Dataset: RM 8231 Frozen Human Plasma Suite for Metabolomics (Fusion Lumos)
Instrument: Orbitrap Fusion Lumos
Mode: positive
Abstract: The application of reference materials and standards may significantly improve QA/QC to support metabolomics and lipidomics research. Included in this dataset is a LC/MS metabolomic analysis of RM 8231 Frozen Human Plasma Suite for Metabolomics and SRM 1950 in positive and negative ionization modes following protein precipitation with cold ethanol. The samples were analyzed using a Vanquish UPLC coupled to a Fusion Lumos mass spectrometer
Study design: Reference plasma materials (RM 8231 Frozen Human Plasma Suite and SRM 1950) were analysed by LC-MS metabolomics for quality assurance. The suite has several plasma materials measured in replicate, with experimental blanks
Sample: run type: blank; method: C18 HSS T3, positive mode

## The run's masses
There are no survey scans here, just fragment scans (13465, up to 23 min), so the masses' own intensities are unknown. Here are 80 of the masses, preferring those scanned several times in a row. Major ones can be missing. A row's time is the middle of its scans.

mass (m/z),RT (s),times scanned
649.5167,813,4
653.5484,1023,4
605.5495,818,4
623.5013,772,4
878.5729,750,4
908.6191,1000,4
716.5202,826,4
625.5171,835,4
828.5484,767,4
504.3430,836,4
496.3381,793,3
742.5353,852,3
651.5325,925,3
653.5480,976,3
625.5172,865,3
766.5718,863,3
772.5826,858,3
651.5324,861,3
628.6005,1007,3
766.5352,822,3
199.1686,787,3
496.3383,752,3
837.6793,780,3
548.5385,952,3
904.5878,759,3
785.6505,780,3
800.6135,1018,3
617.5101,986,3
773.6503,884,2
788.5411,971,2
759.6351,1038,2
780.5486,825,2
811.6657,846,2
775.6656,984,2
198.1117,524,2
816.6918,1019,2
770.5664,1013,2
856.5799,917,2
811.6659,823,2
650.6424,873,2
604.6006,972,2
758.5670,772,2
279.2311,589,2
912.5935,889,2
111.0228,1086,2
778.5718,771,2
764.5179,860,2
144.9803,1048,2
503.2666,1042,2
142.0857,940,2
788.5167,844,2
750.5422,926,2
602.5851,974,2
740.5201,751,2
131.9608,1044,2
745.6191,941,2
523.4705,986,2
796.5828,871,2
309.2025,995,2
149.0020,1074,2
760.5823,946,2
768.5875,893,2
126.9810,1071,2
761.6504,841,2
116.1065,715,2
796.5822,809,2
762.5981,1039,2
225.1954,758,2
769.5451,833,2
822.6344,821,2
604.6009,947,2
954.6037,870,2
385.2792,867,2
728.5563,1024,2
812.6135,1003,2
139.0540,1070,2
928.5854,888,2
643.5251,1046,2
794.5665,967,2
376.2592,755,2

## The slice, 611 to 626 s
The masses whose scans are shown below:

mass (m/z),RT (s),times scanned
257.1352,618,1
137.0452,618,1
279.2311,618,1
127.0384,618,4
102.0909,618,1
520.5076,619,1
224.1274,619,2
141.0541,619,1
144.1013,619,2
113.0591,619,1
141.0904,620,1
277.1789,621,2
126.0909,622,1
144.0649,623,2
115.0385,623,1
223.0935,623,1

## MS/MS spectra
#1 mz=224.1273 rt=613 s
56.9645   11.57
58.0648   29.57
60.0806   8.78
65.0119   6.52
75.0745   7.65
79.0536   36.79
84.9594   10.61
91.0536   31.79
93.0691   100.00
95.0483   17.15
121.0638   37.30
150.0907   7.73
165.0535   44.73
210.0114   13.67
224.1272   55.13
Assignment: Ion formula C12H18NO3+; adduct and structure open.
Annotated peaks: 224.1272 C12H18NO3+ (precursor); 165.0535 C9H9O3+ loss of C3H9N; 150.0907 C9H12NO+ loss of C3H6O2; 121.0638 C8H9O+; 95.0483 C6H7O+; 93.0691 C7H9+; 91.0536 C7H7+; 79.0536 C6H7+; 60.0806 C3H10N+; 58.0648 C3H8N+
Possible structures for C12H18NO3 [M]+ (probability): tyrosine betaine, C[N+](C)(C)C(Cc1ccc(O)cc1)C(=O)O: 0.10; C[N+](C)(C)CC(OC(=O)O)c1ccccc1 (in silico): 0.05; something else: 0.85

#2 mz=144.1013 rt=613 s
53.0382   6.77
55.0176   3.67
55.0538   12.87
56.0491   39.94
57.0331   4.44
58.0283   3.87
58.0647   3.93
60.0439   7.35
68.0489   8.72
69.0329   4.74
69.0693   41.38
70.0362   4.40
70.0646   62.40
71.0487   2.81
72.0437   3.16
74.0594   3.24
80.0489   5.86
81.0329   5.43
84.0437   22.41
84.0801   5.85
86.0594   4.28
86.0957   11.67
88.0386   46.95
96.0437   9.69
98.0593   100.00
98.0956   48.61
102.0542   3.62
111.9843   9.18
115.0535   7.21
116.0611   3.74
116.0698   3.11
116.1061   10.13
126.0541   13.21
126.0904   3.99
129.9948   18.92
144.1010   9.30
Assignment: Ion formula C7H14NO2+; adduct and structure open.
Annotated peaks: 144.1010 C7H14NO2+ (precursor); 116.1061 C6H14NO+ loss of CO; 98.0956 C6H12N+ loss of CH2O2; 98.0593 C5H8NO+ loss of C2H6O; 96.0437 C5H6NO+; 88.0386 C3H6NO2+ loss of C4H8; 86.0957 C5H12N+ loss of C2H2O2; 86.0594 C4H8NO+ loss of C3H6O; 84.0801 C5H10N+ loss of C2H4O2; 84.0437 C4H6NO+ loss of C3H8O; 81.0329 C5H5O+; 80.0489 C5H6N+; 70.0646 C4H8N+ loss of C3H6O2; 69.0693 C5H9+ loss of C2H5NO2; 69.0329 C4H5O+ loss of C3H9NO; 68.0489 C4H6N+ loss of C3H8O2; 60.0439 C2H6NO+ loss of C5H8O; 57.0331 C3H5O+ loss of C4H9NO; 56.0491 C3H6N+ loss of C4H8O2; 55.0538 C4H7+ loss of C3H7NO2; 53.0382 C4H5+ loss of C3H9NO2

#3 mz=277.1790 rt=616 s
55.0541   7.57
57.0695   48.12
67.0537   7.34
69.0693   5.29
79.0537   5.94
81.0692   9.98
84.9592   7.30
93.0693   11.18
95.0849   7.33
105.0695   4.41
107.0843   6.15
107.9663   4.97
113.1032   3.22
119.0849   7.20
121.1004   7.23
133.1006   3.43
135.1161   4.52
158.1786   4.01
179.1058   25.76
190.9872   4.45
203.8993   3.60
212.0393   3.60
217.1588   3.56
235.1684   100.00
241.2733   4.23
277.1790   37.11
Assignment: Ion formula C17H25O3+; adduct and structure open.
Annotated peaks: 277.1790 C17H25O3+ (precursor); 235.1684 C15H23O2+ loss of C2H2O; 179.1058 C11H15O2+ loss of C6H10O; 135.1161 C10H15+; 121.1004 C9H13+; 119.0849 C9H11+; 107.0843 C8H11+; 105.0695 C8H9+; 95.0849 C7H11+; 93.0693 C7H9+; 81.0692 C6H9+; 79.0537 C6H7+; 69.0693 C5H9+; 67.0537 C5H7+; 57.0695 C4H9+; 55.0541 C4H7+

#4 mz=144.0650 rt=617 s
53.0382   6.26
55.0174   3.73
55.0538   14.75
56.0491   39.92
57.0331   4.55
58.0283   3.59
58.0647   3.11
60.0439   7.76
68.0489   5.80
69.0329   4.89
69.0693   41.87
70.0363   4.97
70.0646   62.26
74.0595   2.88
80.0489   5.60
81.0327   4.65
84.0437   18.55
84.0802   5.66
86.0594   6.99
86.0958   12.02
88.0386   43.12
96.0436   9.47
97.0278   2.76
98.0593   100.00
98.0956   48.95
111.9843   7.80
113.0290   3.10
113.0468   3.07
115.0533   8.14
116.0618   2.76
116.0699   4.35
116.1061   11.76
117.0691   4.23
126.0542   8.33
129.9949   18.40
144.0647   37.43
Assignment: Ion formula C6H10NO3+; adduct and structure open.
Annotated peaks: 144.0647 C6H10NO3+ (precursor); 126.0542 C6H8NO2+ loss of H2O; 116.0699 C5H10NO2+ loss of CO; 98.0593 C5H8NO+ loss of CH2O2; 96.0436 C5H6NO+ loss of CH4O2; 88.0386 C3H6NO2+ loss of C3H4O; 86.0594 C4H8NO+ loss of C2H2O2; 84.0437 C4H6NO+ loss of C2H4O2; 81.0327 C5H5O+ loss of CH5NO2; 80.0489 C5H6N+ loss of CH2O2 + H2O; 70.0646 C4H8N+ loss of C2H2O3; 69.0693 C5H9+ loss of CHNO3; 69.0329 C4H5O+ loss of C2H5NO2; 68.0489 C4H6N+ loss of C2H4O3; 60.0439 C2H6NO+ loss of C4H4O2; 57.0331 C3H5O+ loss of C3H5NO2; 56.0491 C3H6N+ loss of C3H4O3; 55.0538 C4H7+ loss of C2H3NO3; 53.0382 C4H5+ loss of C2H5NO3

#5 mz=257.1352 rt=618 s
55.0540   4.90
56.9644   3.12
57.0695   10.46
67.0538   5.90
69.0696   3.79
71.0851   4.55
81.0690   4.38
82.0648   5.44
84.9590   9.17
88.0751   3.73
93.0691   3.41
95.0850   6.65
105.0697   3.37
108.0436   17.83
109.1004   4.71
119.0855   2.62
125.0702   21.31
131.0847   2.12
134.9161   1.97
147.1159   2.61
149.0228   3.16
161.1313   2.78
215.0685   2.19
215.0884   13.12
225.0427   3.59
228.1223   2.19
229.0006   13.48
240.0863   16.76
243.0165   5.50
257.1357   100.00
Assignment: Neutral losses: C3H6 to 215.0884. Small ions: 147.1159 C11H15+, 131.0847 C10H11+, 125.0702 C6H9N2O+, 108.0436 C6H6NO+, 95.0850 C7H11+, 93.0691 C7H9+, 88.0751 C4H10NO+, 82.0648 C5H8N+, 81.0690 C6H9+, 71.0851 C5H11+, 69.0696 C5H9+, 67.0538 C5H7+, 57.0695 C4H9+, 55.0540 C4H7+.

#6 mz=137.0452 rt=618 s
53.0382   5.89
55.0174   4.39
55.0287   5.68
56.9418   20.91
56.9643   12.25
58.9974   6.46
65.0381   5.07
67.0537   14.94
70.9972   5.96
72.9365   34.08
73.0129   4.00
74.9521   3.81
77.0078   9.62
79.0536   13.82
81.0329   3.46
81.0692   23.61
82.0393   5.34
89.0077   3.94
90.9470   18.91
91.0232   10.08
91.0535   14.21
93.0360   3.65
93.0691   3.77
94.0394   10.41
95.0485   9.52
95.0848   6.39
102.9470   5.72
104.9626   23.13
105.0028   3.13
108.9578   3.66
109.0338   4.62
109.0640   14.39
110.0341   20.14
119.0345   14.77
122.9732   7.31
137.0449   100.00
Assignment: Ion formula C5H5N4O+; adduct and structure open. Some main peaks are unassigned, so the spectrum may be mixed.

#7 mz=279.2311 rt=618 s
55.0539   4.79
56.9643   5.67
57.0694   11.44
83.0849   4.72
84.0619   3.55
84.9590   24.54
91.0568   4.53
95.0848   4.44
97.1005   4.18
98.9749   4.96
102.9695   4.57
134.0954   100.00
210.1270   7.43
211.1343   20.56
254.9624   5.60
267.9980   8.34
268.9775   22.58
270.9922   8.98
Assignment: Ion formula probably C18H31O2+. A better scan would help confirm this. Some main peaks are unassigned, so the spectrum may be mixed.

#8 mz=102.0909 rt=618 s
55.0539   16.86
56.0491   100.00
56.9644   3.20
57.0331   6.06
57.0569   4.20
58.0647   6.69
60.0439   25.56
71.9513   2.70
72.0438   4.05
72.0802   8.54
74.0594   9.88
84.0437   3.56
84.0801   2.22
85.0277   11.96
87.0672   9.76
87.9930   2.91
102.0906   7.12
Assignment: Ion formula C5H12NO+; adduct and structure open.
Annotated peaks: 102.0906 C5H12NO+ (precursor); 74.0594 C3H8NO+ loss of C2H4; 72.0802 C4H10N+ loss of CH2O; 72.0438 C3H6NO+ loss of C2H6; 60.0439 C2H6NO+ loss of C3H6; 58.0647 C3H8N+ loss of C2H4O; 57.0331 C3H5O+ loss of C2H7N; 56.0491 C3H6N+ loss of C2H6O; 55.0539 C4H7+ loss of CH5NO

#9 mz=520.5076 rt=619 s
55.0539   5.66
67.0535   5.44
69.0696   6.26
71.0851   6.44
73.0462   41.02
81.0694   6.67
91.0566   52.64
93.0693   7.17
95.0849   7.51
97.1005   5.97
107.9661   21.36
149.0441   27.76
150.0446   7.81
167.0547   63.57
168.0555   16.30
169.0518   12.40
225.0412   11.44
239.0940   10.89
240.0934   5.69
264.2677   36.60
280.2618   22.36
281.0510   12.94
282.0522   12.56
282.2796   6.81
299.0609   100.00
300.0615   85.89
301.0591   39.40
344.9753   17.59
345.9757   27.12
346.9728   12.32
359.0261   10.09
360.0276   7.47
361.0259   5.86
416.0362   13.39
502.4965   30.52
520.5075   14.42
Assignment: ceramide; Cer 18:1;O2/16:0; C34H67NO3; [M+H-H2O]+.
Annotated peaks: 520.5075 C34H66NO2+ (precursor); 280.2618 C18H34NO+; 264.2677 C18H34N+; 97.1005 C7H13+; 95.0849 C7H11+; 93.0693 C7H9+; 81.0694 C6H9+; 71.0851 C5H11+; 69.0696 C5H9+; 67.0535 C5H7+; 55.0539 C4H7+

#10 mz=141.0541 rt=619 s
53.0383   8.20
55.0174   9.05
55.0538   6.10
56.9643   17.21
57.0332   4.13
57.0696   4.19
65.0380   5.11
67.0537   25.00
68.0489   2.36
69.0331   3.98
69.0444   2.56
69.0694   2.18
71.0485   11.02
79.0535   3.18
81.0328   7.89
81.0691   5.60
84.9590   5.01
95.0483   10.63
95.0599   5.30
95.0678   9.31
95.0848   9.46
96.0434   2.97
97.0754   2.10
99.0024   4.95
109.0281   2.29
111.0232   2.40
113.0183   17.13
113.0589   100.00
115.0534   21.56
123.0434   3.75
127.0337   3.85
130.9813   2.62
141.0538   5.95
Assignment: C7H9O3+; most likely C7H8O3 as [M+H]+. No structure assigned.
Annotated peaks: 141.0538 C7H9O3+ (precursor); 113.0589 C6H9O2+ loss of CO; 95.0483 C6H7O+ loss of CH2O2; 81.0328 C5H5O+ loss of C2H4O2; 71.0485 C4H7O+ loss of C3H2O2; 67.0537 C5H7+ loss of C2H2O3; 65.0380 C5H5+ loss of C2H4O3; 57.0696 C4H9+ loss of C3O3; 57.0332 C3H5O+ loss of C4H4O2; 55.0538 C4H7+ loss of C3H2O3; 55.0174 C3H3O+ loss of C4H6O2; 53.0383 C4H5+ loss of C3H4O3

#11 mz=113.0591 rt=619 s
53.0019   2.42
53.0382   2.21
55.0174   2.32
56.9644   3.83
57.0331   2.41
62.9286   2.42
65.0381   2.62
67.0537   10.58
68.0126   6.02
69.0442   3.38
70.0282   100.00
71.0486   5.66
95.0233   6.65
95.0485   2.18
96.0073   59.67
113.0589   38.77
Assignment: C6H9O2+; most likely C6H8O2 as [M+H]+. No structure assigned. Some main peaks are unassigned, so the spectrum may be mixed.

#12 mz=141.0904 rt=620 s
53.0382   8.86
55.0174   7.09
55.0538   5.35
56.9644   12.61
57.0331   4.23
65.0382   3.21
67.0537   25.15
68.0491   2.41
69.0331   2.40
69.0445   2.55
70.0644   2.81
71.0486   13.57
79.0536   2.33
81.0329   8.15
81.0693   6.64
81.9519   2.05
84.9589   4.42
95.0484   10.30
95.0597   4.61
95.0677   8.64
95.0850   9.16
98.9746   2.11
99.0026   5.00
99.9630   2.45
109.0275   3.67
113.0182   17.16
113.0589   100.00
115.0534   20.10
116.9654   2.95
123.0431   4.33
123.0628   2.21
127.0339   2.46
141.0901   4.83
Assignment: C8H13O2+; most likely C8H12O2 as [M+H]+. No structure assigned.
Annotated peaks: 141.0901 C8H13O2+ (precursor); 113.0589 C6H9O2+ loss of C2H4; 95.0850 C7H11+ loss of CH2O2; 95.0484 C6H7O+ loss of C2H6O; 81.0693 C6H9+ loss of C2H4O2; 81.0329 C5H5O+ loss of C3H8O; 71.0486 C4H7O+ loss of C4H6O; 67.0537 C5H7+ loss of C3H6O2; 57.0331 C3H5O+ loss of C5H8O; 55.0538 C4H7+ loss of C4H6O2; 55.0174 C3H3O+ loss of C5H10O; 53.0382 C4H5+ loss of C4H8O2
Possible structures for C8H12O2 [M+H]+ (probability): 3-Ethoxy-2-cyclohexen-1-one, CCOC1=CC(=O)CCC1: 0.10; ethyl hex-5-ynoate, C#CCCCC(=O)OCC: 0.04; something else: 0.86

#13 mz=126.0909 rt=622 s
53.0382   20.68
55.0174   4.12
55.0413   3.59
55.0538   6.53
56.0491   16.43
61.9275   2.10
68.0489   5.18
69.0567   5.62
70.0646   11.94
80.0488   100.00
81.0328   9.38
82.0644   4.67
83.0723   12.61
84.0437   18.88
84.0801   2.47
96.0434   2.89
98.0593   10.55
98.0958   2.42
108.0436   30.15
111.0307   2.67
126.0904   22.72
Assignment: Ion formula C7H12NO+; adduct and structure open.
Annotated peaks: 126.0904 C7H12NO+ (precursor); 98.0593 C5H8NO+ loss of C2H4; 84.0437 C4H6NO+ loss of C3H6; 82.0644 C5H8N+ loss of C2H4O; 81.0328 C5H5O+ loss of C2H7N; 80.0488 C5H6N+ loss of C2H6O; 70.0646 C4H8N+ loss of C3H4O; 68.0489 C4H6N+ loss of C3H6O; 56.0491 C3H6N+ loss of C4H6O; 55.0538 C4H7+ loss of C3H5NO; 55.0174 C3H3O+ loss of C4H9N; 53.0382 C4H5+ loss of C3H7NO

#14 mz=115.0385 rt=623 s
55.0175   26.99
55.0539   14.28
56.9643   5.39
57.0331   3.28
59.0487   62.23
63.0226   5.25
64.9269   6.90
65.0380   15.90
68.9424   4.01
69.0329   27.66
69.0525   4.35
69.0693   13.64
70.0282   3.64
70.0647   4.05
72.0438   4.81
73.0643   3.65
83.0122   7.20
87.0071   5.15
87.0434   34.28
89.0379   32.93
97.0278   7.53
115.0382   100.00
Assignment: C5H7O3+; most likely C5H6O3 as [M+H]+. No structure assigned.
Annotated peaks: 115.0382 C5H7O3+ (precursor); 97.0278 C5H5O2+ loss of H2O; 87.0434 C4H7O2+ loss of CO; 87.0071 C3H3O3+ loss of C2H4; 83.0122 C4H3O2+ loss of CH4O; 69.0329 C4H5O+ loss of CH2O2; 59.0487 C3H7O+ loss of C2O2; 57.0331 C3H5O+ loss of C2H2O2; 55.0175 C3H3O+ loss of C2H4O2
Possible structures for C5H6O3 [M+H]+ (probability): CC1=C(O)C(=O)CO1: 0.07; 2-methoxy-2H-furan-5-one, COC1C=CC(=O)O1: 0.04; 3-methoxy-2(5h)-furanone, COC1=CCOC1=O: 0.04; 4-Methoxy-2(5H)-furanone, COC1=CC(=O)OC1: 0.04; something else: 0.81

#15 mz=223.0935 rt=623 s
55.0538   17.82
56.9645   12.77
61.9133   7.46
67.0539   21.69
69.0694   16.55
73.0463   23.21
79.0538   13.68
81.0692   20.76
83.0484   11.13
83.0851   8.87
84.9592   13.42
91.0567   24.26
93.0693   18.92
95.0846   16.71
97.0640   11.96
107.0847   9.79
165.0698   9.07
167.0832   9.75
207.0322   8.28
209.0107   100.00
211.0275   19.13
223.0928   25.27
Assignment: C10H16NaO4+; most likely C10H16O4 as [M+Na]+. No structure assigned. Some main peaks are unassigned, so the spectrum may be mixed.

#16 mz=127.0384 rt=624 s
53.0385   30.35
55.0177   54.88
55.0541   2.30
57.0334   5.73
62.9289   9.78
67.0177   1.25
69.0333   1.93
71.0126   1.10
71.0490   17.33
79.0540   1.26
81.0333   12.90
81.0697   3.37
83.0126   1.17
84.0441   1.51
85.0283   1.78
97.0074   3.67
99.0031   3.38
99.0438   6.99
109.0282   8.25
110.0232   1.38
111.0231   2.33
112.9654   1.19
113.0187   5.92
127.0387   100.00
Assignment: Ion formula C6H7O3+; adduct and structure open.
Annotated peaks: 127.0387 C6H7O3+ (precursor); 109.0282 C6H5O2+ loss of H2O; 99.0438 C5H7O2+ loss of CO; 81.0333 C5H5O+ loss of CH2O2; 71.0490 C4H7O+ loss of C2O2; 57.0334 C3H5O+ loss of C3H2O2; 55.0541 C4H7+ loss of C2O3; 55.0177 C3H3O+ loss of C3H4O2; 53.0385 C4H5+ loss of C2H2O3

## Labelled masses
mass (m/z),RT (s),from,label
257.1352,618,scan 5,unknown
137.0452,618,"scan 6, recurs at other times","probably C5H5N4O+ (the spectrum may be mixed) (perhaps background, or a peak's tail)"
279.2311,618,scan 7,tentatively C18H31O2+ (the spectrum may be mixed)
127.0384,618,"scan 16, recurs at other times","C6H7O3+ (perhaps background, or a peak's tail)"
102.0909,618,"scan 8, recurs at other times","C5H12NO+ (perhaps background, or a peak's tail)"
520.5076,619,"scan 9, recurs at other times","Cer 18:1;O2/16:0, C34H67NO3 [M+H-H2O]+ (perhaps background, or a peak's tail)"
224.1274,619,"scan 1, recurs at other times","C12H18NO3+ (perhaps background, or a peak's tail)"
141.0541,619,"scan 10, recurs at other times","probably C7H8O3 [M+H]+ (perhaps background, or a peak's tail)"
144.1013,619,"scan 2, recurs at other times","C7H14NO2+ (perhaps background, or a peak's tail)"
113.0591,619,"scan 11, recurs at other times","probably C6H8O2 [M+H]+ (the spectrum may be mixed) (perhaps background, or a peak's tail)"
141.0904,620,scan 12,probably C8H12O2 [M+H]+
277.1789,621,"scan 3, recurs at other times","C17H25O3+ (perhaps background, or a peak's tail)"
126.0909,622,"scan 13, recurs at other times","C7H12NO+ (perhaps background, or a peak's tail)"
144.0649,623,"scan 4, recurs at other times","C6H10NO3+ (perhaps background, or a peak's tail)"
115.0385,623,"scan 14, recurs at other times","probably C5H6O3 [M+H]+ (perhaps background, or a peak's tail)"
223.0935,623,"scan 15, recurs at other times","probably C10H16O4 [M+Na]+ (the spectrum may be mixed) (perhaps background, or a peak's tail)"